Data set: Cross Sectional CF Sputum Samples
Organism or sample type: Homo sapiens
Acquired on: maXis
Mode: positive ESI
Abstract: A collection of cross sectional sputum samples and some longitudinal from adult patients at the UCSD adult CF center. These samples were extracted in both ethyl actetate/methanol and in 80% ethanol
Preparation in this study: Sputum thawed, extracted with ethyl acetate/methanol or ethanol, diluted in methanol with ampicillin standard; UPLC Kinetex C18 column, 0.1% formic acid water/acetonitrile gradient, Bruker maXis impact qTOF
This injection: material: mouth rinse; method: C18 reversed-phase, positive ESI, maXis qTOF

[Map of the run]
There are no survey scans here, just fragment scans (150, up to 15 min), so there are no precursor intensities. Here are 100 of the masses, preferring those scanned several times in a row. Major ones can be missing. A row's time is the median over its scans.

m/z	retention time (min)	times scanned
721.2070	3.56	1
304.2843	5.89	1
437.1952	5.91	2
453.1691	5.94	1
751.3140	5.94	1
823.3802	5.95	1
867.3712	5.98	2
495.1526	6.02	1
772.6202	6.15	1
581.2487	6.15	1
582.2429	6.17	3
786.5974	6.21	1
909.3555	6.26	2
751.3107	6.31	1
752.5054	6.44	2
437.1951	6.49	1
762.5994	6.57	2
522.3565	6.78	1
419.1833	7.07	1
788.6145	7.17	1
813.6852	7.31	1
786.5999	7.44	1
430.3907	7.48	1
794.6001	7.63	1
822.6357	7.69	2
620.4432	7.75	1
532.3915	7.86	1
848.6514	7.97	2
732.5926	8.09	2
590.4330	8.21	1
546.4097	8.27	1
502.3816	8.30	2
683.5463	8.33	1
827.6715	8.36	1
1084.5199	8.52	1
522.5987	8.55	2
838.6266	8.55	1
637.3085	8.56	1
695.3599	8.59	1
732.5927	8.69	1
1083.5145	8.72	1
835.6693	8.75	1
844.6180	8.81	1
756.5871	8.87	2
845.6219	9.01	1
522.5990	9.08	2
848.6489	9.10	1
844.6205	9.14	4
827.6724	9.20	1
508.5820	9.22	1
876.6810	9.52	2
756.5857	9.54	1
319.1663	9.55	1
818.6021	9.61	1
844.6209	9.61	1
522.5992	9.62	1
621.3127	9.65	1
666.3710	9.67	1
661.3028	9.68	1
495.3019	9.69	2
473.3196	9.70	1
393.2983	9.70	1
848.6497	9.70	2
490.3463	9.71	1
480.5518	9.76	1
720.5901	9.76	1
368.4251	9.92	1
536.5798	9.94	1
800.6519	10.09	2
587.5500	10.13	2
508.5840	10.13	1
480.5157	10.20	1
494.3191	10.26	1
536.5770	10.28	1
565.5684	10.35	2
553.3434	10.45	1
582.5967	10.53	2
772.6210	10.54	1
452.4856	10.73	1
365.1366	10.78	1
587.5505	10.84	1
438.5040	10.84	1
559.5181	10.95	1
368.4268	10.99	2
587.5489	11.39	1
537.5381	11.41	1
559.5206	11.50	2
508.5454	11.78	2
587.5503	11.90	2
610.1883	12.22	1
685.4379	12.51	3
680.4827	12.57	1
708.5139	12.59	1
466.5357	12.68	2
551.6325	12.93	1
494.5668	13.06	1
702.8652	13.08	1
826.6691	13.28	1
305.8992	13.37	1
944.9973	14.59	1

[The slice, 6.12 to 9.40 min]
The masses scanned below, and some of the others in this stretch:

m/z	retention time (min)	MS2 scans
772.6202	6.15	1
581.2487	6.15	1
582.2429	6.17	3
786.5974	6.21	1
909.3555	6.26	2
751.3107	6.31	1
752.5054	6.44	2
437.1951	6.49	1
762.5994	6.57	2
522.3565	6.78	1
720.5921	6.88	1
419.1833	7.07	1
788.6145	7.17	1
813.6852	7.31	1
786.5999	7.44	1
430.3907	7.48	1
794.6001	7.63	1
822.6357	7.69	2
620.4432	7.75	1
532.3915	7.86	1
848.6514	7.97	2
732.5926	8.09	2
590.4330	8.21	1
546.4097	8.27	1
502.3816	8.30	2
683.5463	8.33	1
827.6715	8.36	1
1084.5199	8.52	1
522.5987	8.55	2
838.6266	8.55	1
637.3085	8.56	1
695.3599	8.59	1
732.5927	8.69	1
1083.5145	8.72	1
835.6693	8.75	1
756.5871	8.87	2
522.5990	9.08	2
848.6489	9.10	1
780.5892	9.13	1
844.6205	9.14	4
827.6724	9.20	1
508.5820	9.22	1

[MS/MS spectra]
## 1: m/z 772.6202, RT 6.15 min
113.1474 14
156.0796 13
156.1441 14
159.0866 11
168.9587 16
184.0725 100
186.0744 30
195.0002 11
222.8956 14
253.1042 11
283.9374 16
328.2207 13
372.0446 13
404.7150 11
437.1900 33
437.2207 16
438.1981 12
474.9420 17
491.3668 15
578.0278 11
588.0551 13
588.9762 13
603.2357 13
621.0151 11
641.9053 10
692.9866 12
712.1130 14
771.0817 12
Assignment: ether phosphatidylcholine; PC O-36:2; C44H86NO7P; [M+H]+. Only the total of carbons and double bonds is known.
Peaks: m/z 156.0796 C11H10N+

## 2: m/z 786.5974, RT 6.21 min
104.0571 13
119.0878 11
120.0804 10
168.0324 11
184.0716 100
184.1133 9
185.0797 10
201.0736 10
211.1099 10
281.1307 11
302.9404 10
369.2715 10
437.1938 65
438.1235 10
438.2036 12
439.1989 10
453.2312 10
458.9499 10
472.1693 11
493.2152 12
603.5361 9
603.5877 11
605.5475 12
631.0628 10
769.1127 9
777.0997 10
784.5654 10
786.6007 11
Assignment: phosphatidylcholine; PC 36:2; C44H84NO8P; [M+H]+. Only the total of carbons and double bonds is known.
Peaks: m/z 120.0804 C8H10N+; m/z 184.1133 C13H14N+; m/z 185.0797 C9H13O4+; m/z 211.1099 C8H20O4P+; m/z 603.5361 C39H71O4+; m/z 605.5475 C39H73O4+; m/z 786.6007 precursor

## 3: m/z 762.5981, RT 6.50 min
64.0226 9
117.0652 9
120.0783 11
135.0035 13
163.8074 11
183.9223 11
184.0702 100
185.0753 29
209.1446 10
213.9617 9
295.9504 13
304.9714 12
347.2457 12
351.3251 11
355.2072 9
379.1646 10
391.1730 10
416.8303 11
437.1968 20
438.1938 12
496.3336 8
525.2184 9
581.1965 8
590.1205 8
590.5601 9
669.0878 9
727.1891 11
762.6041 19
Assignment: Tentative composition C42H85NO8P+.

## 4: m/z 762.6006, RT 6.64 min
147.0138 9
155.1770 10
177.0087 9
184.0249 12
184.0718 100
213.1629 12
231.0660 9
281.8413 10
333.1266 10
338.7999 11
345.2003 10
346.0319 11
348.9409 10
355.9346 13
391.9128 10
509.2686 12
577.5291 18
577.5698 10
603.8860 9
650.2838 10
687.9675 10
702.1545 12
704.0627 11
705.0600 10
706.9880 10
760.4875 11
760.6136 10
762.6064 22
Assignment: Fragments are those of a phosphatidylcholine. Mass fits PC 34:0, C42H84NO8P, as [M+H]+.
Peaks: m/z 184.0249 C7H6NO5+; m/z 213.1629 C16H21+; m/z 231.0660 C13H11O4+; m/z 577.5291 C34H74O4P+; m/z 762.6064 precursor

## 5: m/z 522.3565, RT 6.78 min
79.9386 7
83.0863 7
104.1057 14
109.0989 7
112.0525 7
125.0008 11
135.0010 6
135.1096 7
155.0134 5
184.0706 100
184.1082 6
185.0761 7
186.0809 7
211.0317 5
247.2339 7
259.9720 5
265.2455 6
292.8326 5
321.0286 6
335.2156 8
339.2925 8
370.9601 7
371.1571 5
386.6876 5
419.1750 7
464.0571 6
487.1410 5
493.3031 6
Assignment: Ion formula C26H53NO7P+; adduct and structure open.

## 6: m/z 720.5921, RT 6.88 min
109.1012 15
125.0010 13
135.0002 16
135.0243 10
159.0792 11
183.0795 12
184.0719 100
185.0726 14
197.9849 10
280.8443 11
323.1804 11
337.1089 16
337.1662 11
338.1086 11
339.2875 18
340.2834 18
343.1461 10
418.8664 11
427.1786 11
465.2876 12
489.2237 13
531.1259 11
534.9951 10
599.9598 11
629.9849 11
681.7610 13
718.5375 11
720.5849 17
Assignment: Level 3: PC O-32:0 | C40H82NO7P | [M+H]+.
Peaks: m/z 109.1012 C8H13+; m/z 159.0792 C11H11O+; m/z 183.0795 C13H11O+; m/z 339.2875 C21H39O3+; m/z 340.2834 C20H38NO3+; m/z 720.5849 precursor

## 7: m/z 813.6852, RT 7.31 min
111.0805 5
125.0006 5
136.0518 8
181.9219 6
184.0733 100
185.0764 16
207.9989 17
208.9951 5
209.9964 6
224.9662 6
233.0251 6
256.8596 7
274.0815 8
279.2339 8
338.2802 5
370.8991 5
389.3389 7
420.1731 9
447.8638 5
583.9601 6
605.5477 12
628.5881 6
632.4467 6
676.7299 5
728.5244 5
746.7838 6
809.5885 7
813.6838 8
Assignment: Lipid: SM 42:2;O2 (C47H93N2O6P, [M+H]+). Sum composition; the individual chains are not resolved.
Peaks: m/z 111.0805 C7H11O+; m/z 125.0006 C2H6O4P+; m/z 208.9951 C4H6N2O6P+; m/z 338.2802 C17H41NO3P+; m/z 676.7299 C46H94NO+; m/z 813.6838 precursor

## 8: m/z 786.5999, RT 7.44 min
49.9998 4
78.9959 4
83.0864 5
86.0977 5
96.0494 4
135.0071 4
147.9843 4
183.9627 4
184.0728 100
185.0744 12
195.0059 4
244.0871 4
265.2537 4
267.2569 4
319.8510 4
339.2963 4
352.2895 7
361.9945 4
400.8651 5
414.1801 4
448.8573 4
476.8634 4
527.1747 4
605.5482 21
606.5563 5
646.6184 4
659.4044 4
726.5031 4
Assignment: [M+H]+ of PC 36:2, C44H84NO8P (rule-based lipid annotation).
Peaks: m/z 83.0864 C6H11+; m/z 265.2537 C18H33O+; m/z 605.5482 C39H73O4+

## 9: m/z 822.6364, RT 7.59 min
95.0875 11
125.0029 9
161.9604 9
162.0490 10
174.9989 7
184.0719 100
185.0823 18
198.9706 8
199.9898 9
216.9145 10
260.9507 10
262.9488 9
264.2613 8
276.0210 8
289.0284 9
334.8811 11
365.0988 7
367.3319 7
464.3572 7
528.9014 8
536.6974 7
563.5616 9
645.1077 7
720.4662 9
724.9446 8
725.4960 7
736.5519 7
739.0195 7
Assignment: Lipid: PC O-40:5 (C48H88NO7P, [M+H]+). Sum composition; the individual chains are not resolved.
Peaks: m/z 174.9989 C2H8O7P+

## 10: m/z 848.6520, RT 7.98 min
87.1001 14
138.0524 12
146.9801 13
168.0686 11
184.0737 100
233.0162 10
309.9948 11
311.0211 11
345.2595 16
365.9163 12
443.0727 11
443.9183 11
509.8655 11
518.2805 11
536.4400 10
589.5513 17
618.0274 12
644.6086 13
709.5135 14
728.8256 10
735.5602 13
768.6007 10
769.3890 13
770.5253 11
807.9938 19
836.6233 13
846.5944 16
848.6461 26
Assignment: Tentative composition C48H92NNaO7P+. Another ion of the same compound would help confirm this.

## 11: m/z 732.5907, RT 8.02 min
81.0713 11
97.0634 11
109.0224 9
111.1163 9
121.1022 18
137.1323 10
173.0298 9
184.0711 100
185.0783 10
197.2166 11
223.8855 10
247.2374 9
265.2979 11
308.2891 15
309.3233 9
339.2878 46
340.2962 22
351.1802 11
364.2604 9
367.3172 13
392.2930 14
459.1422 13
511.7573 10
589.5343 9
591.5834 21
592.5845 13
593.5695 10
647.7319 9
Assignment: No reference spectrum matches. No confident formula. By mass alone: 137.1323 C10H17+, 121.1022 C9H13+, 111.1163 C8H15+.

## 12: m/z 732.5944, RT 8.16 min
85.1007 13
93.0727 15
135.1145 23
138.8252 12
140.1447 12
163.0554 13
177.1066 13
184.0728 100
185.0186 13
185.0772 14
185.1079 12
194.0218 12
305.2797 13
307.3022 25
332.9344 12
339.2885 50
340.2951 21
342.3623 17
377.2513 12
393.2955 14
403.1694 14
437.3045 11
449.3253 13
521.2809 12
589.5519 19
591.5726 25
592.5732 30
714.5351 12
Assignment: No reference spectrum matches. No confident formula. Mass differences fit C2H8NO4P to 591.5726. By mass alone: 85.1007 C6H13+.

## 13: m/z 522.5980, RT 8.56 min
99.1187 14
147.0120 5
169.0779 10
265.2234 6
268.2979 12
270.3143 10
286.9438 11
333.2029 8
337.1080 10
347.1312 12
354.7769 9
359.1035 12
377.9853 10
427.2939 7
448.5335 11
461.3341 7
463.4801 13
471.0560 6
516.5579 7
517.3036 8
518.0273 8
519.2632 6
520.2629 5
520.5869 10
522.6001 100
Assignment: Tentative composition C36H76N+. This scan alone may not settle the call.

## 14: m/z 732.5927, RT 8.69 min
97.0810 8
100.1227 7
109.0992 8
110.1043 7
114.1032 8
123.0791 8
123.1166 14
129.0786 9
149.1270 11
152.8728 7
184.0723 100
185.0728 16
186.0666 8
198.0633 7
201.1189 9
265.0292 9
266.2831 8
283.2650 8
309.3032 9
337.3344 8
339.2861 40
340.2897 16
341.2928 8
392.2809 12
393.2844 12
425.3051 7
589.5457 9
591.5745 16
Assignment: Formula only (level 4): ion C41H83NO7P+; adduct uncertain.
Peaks: m/z 123.1166 C9H15+; m/z 266.2831 C18H36N+; m/z 283.2650 C18H35O2+; m/z 392.2809 C23H38NO4+; m/z 425.3051 C21H46O6P+; m/z 591.5745 C39H75O3+

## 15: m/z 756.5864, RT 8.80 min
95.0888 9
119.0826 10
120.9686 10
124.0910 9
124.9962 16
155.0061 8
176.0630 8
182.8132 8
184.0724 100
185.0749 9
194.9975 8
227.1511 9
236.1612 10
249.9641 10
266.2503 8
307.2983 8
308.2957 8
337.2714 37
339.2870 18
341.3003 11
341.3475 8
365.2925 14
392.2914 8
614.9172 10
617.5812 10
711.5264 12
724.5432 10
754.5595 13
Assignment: Tentative composition C43H83NO7P+.
Peaks: m/z 120.9686 C2H2O4P+; m/z 307.2983 C21H39O+; m/z 308.2957 C20H38NO+; m/z 337.2714 C21H37O3+; m/z 339.2870 C21H39O3+; m/z 365.2925 C22H39NO3+•; m/z 392.2914 C20H43NO4P+; m/z 724.5432 C42H77O7P+•

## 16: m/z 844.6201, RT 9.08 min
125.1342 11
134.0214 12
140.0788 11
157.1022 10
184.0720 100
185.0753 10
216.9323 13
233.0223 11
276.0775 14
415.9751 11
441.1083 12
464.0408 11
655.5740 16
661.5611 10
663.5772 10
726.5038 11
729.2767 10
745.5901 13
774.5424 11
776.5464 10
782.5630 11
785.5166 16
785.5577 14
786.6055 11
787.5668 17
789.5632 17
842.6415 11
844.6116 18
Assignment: A weak lead: PC O-42:8, C50H86NO7P, [M+H]+. This scan alone may not settle the call.
Peaks: m/z 157.1022 C12H13+; m/z 276.0775 C14H15NO3P+; m/z 745.5901 C46H82O5P+ loss of C4H5NO2; m/z 774.5424 C45H77NO7P+ loss of C5H10; m/z 782.5630 C48H79O6P+•; m/z 787.5668 C47H80O7P+ loss of C3H7N; m/z 789.5632 C46H80NO7P+•; m/z 844.6116 precursor

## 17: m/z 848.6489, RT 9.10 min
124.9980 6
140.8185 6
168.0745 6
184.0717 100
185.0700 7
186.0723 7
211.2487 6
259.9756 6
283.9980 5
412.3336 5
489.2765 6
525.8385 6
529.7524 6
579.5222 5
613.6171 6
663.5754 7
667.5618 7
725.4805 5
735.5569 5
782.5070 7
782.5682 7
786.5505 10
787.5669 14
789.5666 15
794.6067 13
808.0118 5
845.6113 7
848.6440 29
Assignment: Lipid: PC O-42:6 (C50H90NO7P, [M+H]+). Sum composition; the individual chains are not resolved.
Peaks: m/z 794.6067 C46H85NO7P+ loss of C4H6; m/z 848.6440 precursor

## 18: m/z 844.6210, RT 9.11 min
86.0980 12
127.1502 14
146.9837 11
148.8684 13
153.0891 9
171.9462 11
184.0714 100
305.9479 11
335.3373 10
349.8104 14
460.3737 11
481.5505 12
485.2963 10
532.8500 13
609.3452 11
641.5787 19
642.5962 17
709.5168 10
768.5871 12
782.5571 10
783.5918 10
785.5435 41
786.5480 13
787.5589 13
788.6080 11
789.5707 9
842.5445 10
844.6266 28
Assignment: Tentative composition C50H87NO7P+.

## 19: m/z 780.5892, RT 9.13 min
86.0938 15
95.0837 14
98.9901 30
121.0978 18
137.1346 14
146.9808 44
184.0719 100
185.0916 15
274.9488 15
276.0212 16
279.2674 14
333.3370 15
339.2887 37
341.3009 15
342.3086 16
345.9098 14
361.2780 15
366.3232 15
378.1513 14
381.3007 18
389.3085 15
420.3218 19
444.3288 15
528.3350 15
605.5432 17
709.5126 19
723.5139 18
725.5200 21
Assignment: Tentative composition C45H83NO7P+.

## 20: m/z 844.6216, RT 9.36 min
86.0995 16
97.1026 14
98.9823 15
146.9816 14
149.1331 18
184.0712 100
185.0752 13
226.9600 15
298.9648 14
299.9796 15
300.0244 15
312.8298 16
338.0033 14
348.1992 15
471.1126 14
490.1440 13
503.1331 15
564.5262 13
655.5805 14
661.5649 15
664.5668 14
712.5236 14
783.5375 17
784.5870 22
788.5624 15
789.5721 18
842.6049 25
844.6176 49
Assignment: Tentative composition C48H88NNaO7P+. Another ion of the same compound would help confirm this.

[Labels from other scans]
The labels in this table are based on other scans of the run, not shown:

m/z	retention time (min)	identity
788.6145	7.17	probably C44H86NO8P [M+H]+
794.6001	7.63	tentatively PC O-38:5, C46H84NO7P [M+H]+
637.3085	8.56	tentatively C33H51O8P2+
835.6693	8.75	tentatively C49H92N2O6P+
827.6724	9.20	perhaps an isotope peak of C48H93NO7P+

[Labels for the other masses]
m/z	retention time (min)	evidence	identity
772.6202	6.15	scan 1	PC O-36:2, C44H86NO7P [M+H]+
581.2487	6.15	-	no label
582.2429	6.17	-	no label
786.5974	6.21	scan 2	PC 36:2, C44H84NO8P [M+H]+
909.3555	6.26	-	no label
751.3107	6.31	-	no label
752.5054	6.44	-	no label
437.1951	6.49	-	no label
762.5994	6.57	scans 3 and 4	PC 34:0, C42H84NO8P [M+H]+
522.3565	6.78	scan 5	probably C26H53NO7P+
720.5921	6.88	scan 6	PC O-32:0, C40H82NO7P [M+H]+
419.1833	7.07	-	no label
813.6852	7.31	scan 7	SM 42:2;O2, C47H93N2O6P [M+H]+
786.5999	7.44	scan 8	PC 36:2, C44H84NO8P [M+H]+
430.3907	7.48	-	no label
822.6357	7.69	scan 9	PC O-40:5, C48H88NO7P [M+H]+
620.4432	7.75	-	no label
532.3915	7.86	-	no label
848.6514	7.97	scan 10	tentatively C48H92NNaO7P+
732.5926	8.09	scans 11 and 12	no label
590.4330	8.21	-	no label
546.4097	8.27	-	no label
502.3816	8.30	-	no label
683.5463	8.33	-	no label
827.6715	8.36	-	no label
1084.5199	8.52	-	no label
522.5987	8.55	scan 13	tentatively C36H76N+
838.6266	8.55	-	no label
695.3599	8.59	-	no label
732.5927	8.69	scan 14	C41H83NO7P+
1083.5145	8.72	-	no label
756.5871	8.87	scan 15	tentatively C43H83NO7P+
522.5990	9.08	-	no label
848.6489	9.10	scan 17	PC O-42:6, C50H90NO7P [M+H]+
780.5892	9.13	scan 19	tentatively C45H83NO7P+
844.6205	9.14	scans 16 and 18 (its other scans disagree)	tentatively PC O-42:8, C50H86NO7P [M+H]+
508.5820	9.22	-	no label